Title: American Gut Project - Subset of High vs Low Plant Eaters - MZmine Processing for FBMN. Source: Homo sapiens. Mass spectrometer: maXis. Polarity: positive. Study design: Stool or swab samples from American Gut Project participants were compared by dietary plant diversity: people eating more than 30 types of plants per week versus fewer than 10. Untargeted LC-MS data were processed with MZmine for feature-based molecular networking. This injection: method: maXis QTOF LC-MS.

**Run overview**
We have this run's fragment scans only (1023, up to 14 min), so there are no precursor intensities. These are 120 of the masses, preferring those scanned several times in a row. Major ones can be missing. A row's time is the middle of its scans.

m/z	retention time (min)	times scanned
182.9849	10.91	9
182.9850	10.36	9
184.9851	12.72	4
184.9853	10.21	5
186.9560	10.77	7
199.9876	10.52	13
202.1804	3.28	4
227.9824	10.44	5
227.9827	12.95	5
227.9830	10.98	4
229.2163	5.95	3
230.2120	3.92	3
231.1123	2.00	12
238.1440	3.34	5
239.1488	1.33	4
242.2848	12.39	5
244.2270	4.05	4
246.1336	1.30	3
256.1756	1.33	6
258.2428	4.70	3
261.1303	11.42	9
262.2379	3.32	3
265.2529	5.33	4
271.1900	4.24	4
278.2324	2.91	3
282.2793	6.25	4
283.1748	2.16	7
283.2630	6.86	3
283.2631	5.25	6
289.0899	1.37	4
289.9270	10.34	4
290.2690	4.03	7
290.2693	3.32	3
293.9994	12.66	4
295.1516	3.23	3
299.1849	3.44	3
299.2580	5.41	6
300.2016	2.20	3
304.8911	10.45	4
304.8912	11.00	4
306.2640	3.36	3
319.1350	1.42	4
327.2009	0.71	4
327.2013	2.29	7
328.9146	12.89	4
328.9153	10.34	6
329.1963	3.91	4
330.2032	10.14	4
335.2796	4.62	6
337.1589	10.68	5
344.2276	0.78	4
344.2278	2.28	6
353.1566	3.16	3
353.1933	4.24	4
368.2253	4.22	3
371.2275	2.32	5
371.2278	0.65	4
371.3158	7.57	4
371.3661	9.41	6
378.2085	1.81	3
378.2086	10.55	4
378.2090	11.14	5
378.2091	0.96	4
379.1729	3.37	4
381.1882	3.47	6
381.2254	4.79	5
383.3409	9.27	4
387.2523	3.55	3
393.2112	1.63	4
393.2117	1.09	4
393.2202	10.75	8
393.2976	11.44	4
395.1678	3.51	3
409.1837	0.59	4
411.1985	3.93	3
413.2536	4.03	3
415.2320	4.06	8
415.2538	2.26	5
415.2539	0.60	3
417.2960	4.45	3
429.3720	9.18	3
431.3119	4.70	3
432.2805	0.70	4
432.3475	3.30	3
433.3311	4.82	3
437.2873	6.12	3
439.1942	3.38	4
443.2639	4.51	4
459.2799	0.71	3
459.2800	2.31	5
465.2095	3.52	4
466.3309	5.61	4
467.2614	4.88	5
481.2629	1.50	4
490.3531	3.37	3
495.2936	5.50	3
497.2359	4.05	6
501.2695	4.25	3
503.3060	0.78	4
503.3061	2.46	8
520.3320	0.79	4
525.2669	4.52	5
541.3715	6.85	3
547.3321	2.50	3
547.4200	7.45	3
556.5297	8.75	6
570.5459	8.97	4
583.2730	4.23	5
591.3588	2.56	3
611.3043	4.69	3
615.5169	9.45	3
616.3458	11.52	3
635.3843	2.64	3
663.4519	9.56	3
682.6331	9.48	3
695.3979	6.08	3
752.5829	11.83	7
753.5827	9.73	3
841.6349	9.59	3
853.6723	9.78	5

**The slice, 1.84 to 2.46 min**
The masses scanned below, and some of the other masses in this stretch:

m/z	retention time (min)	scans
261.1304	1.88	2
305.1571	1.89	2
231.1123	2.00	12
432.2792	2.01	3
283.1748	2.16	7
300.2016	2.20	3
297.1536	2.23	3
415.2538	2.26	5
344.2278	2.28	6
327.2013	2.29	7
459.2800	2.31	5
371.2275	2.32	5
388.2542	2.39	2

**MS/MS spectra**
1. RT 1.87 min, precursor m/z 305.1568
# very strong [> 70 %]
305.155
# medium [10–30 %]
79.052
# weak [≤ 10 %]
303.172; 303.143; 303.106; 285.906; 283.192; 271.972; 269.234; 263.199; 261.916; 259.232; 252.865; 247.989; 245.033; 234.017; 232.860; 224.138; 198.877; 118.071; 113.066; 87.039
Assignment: Ion formula probably C12H26NaO7+. This ion alone may not settle the call.

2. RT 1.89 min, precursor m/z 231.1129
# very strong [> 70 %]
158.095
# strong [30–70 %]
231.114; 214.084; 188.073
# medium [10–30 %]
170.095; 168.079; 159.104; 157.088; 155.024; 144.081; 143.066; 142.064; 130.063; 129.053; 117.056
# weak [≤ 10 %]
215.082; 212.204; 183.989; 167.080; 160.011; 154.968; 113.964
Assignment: [M+H]+ of C13H14N2O2, probably Tetrahydroharman-3-carboxylic acid, CC1NC(C(=O)O)Cc2c1[nH]c1ccccc21. (p = 0.78). Class: Harmala alkaloids. A better scan would help confirm this.
Chance of each structure for C13H14N2O2 [M+H]+: Tetrahydroharman-3-carboxylic acid, CC1NC(C(=O)O)Cc2c1[nH]c1ccccc21, p=78%; not listed, p=22%
Annotated peaks: m/z 117.056 C8H7N+•; m/z 142.064 C10H8N+ (loss of C3H7NO2); m/z 144.081 C10H10N+ (loss of C3H5NO2); m/z 157.088 C11H11N+•; m/z 158.095 C11H12N+ (loss of C2H3NO2); m/z 159.104 C11H13N+•; m/z 167.080 C8H11N2O2+ (loss of C5H4); m/z 168.079 C12H10N+ (loss of CH5NO2); m/z 170.095 C12H12N+ (loss of CH3NO2); m/z 231.114 precursor

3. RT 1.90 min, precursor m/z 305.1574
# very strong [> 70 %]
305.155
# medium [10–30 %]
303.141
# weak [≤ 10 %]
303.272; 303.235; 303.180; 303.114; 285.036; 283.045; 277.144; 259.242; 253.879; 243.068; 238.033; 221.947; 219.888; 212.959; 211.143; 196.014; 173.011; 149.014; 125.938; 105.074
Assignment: Ion formula probably C12H26NaO7+. This ion alone may not settle the call.

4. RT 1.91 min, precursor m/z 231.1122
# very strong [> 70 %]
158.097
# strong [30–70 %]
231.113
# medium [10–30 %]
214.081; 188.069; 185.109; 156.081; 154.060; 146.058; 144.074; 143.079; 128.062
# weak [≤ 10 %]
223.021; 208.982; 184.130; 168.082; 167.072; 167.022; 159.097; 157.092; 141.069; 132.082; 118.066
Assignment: Mass differences fit C2H5NO2 to 156.081. No formula scored well. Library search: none.

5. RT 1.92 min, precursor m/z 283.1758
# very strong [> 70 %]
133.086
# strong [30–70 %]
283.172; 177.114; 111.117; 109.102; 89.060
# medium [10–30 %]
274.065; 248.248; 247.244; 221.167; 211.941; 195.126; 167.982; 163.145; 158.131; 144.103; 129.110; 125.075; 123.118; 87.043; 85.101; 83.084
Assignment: Ion formula probably C12H27O7+. A better scan would help confirm this.

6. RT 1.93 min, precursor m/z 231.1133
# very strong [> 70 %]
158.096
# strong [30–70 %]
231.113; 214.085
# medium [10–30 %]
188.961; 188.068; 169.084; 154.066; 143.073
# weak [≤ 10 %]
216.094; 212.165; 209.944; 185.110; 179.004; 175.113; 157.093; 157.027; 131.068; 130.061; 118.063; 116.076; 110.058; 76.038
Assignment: [M+H]+ of C13H14N2O2, probably Tetrahydroharman-3-carboxylic acid, CC1NC(C(=O)O)Cc2c1[nH]c1ccccc21. A better scan would help confirm this. (p = 0.76).
Chance of each structure for C13H14N2O2 [M+H]+: Tetrahydroharman-3-carboxylic acid, CC1NC(C(=O)O)Cc2c1[nH]c1ccccc21, p=76%; not listed, p=24%
Annotated peaks: m/z 76.038 C2H6NO2+; m/z 143.073 C10H9N+•; m/z 158.096 C11H12N+ (loss of C2H3NO2); m/z 214.085 C13H12NO2+ (loss of NH3); m/z 231.113 precursor

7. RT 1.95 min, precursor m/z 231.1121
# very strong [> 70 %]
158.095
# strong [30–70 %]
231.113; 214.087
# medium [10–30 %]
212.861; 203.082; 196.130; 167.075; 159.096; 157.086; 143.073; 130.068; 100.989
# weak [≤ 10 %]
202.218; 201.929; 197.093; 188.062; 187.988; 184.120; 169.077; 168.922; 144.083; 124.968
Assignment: Likely formula C13H14N2O2 ([M+H]+, ion C13H15N2O2+).

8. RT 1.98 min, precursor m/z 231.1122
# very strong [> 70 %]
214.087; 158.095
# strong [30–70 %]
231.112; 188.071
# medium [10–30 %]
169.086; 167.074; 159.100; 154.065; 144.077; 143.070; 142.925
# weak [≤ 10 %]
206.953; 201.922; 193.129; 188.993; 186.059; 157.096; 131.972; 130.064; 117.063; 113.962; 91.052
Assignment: Composition C13H15N2O2+; not identified further. A better scan would help confirm this.

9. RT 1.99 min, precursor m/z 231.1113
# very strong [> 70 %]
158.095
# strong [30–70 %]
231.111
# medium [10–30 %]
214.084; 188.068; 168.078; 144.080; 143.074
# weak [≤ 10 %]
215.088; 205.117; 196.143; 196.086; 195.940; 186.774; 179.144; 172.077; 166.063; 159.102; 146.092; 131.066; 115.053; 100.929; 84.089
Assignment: Mass differences fit NH3 to 214.084. Fragments with one fitting formula: 158.095 C11H12N+, 144.080 C10H10N+. No formula scored well. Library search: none.

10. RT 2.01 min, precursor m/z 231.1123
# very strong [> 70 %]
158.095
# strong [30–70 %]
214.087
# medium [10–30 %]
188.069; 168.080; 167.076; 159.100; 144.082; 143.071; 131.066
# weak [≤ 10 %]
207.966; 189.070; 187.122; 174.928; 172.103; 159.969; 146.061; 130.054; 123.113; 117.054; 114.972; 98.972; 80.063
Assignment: [M+H]+ of C13H14N2O2, probably Tetrahydroharman-3-carboxylic acid, CC1NC(C(=O)O)Cc2c1[nH]c1ccccc21. A better scan would help confirm this. (p = 0.77).
Chance of each structure for C13H14N2O2 [M+H]+: Tetrahydroharman-3-carboxylic acid, CC1NC(C(=O)O)Cc2c1[nH]c1ccccc21, p=77%; not listed, p=23%
Annotated peaks: m/z 158.095 C11H12N+ (loss of C2H3NO2); m/z 168.080 C12H10N+ (loss of CH5NO2); m/z 187.122 C12H15N2+ (loss of CO2); m/z 188.069 C11H10NO2+ (loss of C2H5N)

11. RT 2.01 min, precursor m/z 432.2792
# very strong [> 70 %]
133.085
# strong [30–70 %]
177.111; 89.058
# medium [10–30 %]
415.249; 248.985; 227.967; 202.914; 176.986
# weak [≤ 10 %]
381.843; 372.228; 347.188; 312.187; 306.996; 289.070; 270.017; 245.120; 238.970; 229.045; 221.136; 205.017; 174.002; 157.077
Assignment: Ion formula probably C18H42NO10+. (p = 0.68).
Annotated peaks: m/z 133.085 C6H13O3+; m/z 177.111 C8H17O4+; m/z 221.136 C10H21O5+

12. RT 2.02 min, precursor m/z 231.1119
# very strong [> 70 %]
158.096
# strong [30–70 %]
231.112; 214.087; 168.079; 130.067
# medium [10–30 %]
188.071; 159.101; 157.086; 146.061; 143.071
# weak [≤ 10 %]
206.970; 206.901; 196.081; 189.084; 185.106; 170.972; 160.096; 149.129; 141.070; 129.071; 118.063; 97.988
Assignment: Composition C13H15N2O2+; not identified further. A better scan would help confirm this.

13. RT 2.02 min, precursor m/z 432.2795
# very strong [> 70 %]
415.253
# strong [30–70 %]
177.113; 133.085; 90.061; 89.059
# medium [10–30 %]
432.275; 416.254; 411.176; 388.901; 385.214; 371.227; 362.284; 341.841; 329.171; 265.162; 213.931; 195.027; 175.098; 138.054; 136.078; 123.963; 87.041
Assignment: Ion formula probably C18H42NO10+.

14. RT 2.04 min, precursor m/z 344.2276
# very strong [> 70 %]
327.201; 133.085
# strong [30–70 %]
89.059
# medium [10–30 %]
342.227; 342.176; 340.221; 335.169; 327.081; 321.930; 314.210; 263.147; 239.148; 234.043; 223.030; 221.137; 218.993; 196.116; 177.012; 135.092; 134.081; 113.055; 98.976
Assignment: [M+NH4]+ of C14H30O8; best candidate, uncertain: heptaethylene glycol, OCCOCCOCCOCCOCCOCCOCCO. (p = 0.56).
Chance of each structure for C14H30O8 [M+NH4]+: heptaethylene glycol, OCCOCCOCCOCCOCCOCCOCCO, p=56%; not listed, p=44%
Annotated peaks: m/z 89.059 C4H9O2+; m/z 133.085 C6H13O3+; m/z 239.148 C10H23O6+; m/z 263.147 C12H23O6+; m/z 327.201 C14H31O8+ (loss of NH3)

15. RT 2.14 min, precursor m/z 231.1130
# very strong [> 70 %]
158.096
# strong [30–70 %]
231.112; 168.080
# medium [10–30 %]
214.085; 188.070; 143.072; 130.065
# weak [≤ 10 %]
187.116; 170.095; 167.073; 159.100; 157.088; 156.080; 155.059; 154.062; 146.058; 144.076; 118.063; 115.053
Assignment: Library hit: Tetrahydroharman-3-carboxylic acid; C13H14N2O2; [M+H]+; CC1NC(C(=O)O)Cc2c1[nH]c1ccccc21.
Annotated peaks: m/z 115.053 C9H7+; m/z 130.065 C9H8N+ indolylmethyl (quinolinium); m/z 143.072 C10H9N+•; m/z 146.058 C9H8NO+ (loss of C4H7NO); m/z 156.080 C11H10N+ (loss of C2H5NO2); m/z 158.096 C11H12N+ (loss of C2H3NO2); m/z 168.080 C12H10N+ (loss of CH5NO2); m/z 170.095 C12H12N+ (loss of CH3NO2); m/z 188.070 C11H10NO2+ (loss of C2H5N); m/z 214.085 C13H12NO2+ (loss of NH3); m/z 231.112 precursor

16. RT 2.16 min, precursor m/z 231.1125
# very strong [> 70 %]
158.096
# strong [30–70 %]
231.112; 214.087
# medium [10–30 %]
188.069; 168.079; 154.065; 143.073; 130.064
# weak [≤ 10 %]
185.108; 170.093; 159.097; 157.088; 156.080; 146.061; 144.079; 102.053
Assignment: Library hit: Tetrahydroharman-3-carboxylic acid; C13H14N2O2; [M+H]+; CC1NC(C(=O)O)Cc2c1[nH]c1ccccc21.
Annotated peaks: m/z 130.064 C9H8N+ indolylmethyl (quinolinium); m/z 143.073 C10H9N+•; m/z 154.065 C11H8N+ (loss of C2H7NO2); m/z 156.080 C11H10N+ (loss of C2H5NO2); m/z 158.096 C11H12N+ (loss of C2H3NO2); m/z 168.079 C12H10N+ (loss of CH5NO2); m/z 188.069 C11H10NO2+ (loss of C2H5N); m/z 231.112 precursor

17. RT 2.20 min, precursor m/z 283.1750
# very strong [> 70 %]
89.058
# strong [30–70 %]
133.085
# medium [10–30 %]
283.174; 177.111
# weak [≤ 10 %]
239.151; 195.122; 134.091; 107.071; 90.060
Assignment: C12H26O7, seen as [M+H]+. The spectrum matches Hexaethylene glycol, C(COCCOCCOCCO)OCCOCCO (MSI level 2).
Annotated peaks: m/z 89.058 C4H9O2+; m/z 133.085 C6H13O3+; m/z 177.111 C8H17O4+; m/z 195.122 C8H19O5+ (loss of C4H8O2); m/z 283.174 precursor

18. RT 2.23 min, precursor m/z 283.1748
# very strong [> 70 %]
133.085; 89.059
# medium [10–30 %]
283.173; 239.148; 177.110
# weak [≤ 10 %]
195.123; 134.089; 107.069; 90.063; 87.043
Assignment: [M+H]+ of Hexaethylene glycol (C12H26O7); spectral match. O(CCO)CCOCCOCCOCCOCCO.
Annotated peaks: m/z 87.043 C4H7O2+; m/z 89.059 C4H9O2+; m/z 133.085 C6H13O3+; m/z 239.148 C10H23O6+ (loss of C2H4O); m/z 283.173 precursor

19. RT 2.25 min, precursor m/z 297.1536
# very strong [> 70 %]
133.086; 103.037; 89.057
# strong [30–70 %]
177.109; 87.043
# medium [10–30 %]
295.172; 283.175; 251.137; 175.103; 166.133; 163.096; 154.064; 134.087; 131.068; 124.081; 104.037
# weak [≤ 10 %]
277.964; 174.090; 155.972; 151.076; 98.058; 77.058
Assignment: Composition C12H25O8+; not identified further. Much of the strong signal is not assigned to this ion.

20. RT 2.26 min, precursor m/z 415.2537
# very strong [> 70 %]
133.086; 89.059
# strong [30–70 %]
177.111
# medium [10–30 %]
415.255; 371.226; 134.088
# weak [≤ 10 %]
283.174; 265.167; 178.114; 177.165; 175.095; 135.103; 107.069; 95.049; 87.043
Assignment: [M+H]+ of C18H38O10. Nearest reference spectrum Nonaethylene glycol, OCCOCCOCCOCCOCCOCCOCCOCCOCCO; the fit is partial, so an isomer is as likely.
Annotated peaks: m/z 87.043 C4H7O2+; m/z 89.059 C4H9O2+; m/z 133.086 C6H13O3+; m/z 175.095 C8H15O4+; m/z 177.111 C8H17O4+; m/z 283.174 C12H27O7+; m/z 371.226 C16H35O9+ (loss of C2H4O); m/z 415.255 precursor

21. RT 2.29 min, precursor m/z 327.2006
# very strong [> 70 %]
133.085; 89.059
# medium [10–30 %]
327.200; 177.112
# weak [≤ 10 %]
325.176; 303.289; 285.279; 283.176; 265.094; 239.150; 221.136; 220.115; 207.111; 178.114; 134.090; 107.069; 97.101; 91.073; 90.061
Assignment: This mass peaks at the same time as that of scan 14, and together they fit one molecule, C14H30O8, as [M+NH4]+ there and [M+H]+ here. [M+H]+ of C14H30O8; best candidate, uncertain: heptaethylene glycol, OCCOCCOCCOCCOCCOCCOCCO. A better scan would help confirm this. (p = 0.69).
Chance of each structure for C14H30O8 [M+H]+: heptaethylene glycol, OCCOCCOCCOCCOCCOCCOCCO, p=69%; not listed, p=31%
Annotated peaks: m/z 89.059 C4H9O2+; m/z 107.069 C4H11O3+; m/z 133.085 C6H13O3+; m/z 177.112 C8H17O4+; m/z 327.200 precursor

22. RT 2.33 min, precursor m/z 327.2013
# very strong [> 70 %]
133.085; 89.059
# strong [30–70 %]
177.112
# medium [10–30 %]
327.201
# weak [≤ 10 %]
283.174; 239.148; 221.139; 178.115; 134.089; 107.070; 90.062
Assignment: This mass peaks at the same time as that of scan 14, and together they fit one molecule, C14H30O8, as [M+NH4]+ there and [M+H]+ here. That would make the ion C14H31O8+.
Annotated peaks: m/z 89.059 C4H9O2+; m/z 107.070 C4H11O3+; m/z 133.085 C6H13O3+; m/z 177.112 C8H17O4+; m/z 239.148 C10H23O6+ (loss of C4H8O2); m/z 283.174 C12H27O7+ (loss of C2H4O); m/z 327.201 precursor

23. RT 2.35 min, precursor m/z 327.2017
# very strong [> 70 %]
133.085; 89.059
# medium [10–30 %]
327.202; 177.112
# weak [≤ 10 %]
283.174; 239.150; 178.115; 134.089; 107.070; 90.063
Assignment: This mass peaks at the same time as that of scan 14, and the two masses fit one molecule, C14H30O8, as [M+NH4]+ there and [M+H]+ here. That would make the ion C14H31O8+.
Annotated peaks: m/z 89.059 C4H9O2+; m/z 133.085 C6H13O3+; m/z 283.174 C12H27O7+ (loss of C2H4O); m/z 327.202 precursor

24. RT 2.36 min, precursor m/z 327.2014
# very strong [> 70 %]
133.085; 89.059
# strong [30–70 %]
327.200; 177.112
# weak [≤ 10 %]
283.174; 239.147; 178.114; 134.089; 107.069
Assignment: This mass peaks at the same time as that of scan 14, and the two masses fit one molecule, C14H30O8, as [M+NH4]+ there and [M+H]+ here. So this ion is probably C14H31O8+.
Annotated peaks: m/z 89.059 C4H9O2+; m/z 107.069 C4H11O3+; m/z 133.085 C6H13O3+; m/z 177.112 C8H17O4+; m/z 239.147 C10H23O6+ (loss of C4H8O2); m/z 283.174 C12H27O7+ (loss of C2H4O); m/z 327.200 precursor

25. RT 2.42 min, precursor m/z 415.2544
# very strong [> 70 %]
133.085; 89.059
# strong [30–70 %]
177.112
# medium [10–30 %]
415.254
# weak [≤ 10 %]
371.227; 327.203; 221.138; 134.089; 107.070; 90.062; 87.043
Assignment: Neutral formula C18H38O10 ([M+H]+); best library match Nonaethylene glycol, SMILES OCCOCCOCCOCCOCCOCCOCCOCCOCCO.
Annotated peaks: m/z 87.043 C4H7O2+; m/z 89.059 C4H9O2+; m/z 107.070 C4H11O3+; m/z 133.085 C6H13O3+; m/z 177.112 C8H17O4+; m/z 221.138 C10H21O5+; m/z 371.227 C16H35O9+ (loss of C2H4O); m/z 415.254 precursor

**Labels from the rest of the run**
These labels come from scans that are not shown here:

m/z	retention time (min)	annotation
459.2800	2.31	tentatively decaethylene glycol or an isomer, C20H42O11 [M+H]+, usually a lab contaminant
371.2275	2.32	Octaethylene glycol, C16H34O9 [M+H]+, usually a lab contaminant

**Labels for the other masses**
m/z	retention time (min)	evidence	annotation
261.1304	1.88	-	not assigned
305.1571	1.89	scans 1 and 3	tentatively C12H26NaO7+
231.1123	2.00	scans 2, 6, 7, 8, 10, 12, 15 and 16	likely Tetrahydroharman-3-carboxylic acid, C13H14N2O2 [M+H]+
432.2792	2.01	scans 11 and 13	tentatively C18H42NO10+
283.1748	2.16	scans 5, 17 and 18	putatively Hexaethylene glycol, C12H26O7 [M+H]+, usually a lab contaminant
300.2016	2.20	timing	probably [M+NH4]+ of the molecule that gives 283.1748 (putatively Hexaethylene glycol), usually a lab contaminant
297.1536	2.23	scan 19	probably C12H25O8+ (the spectrum may be mixed)
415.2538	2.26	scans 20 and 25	putatively Nonaethylene glycol, C18H38O10 [M+H]+, usually a lab contaminant
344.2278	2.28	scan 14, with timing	probably [M+NH4]+ of the molecule that gives 327.2013 (tentatively heptaethylene glycol), usually a lab contaminant
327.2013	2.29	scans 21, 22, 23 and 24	tentatively heptaethylene glycol, C14H30O8 [M+H]+, usually a lab contaminant
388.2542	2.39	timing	probably [M+NH4]+ of the molecule that gives 371.2275 (Octaethylene glycol), usually a lab contaminant

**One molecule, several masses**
- At 2.16 min, 2 masses probably come from one molecule, putatively Hexaethylene glycol (C12H26O7), usually a lab contaminant: 283.1748 [M+H]+ and 300.2016 [M+NH4]+.
- At 2.29 min, 2 masses probably come from one molecule, tentatively heptaethylene glycol (C14H30O8), usually a lab contaminant: 327.2013 [M+H]+ and 344.2278 [M+NH4]+.
- At 2.32 min, 2 masses probably come from one molecule, Octaethylene glycol (C16H34O9), usually a lab contaminant: 371.2275 [M+H]+ and 388.2542 [M+NH4]+.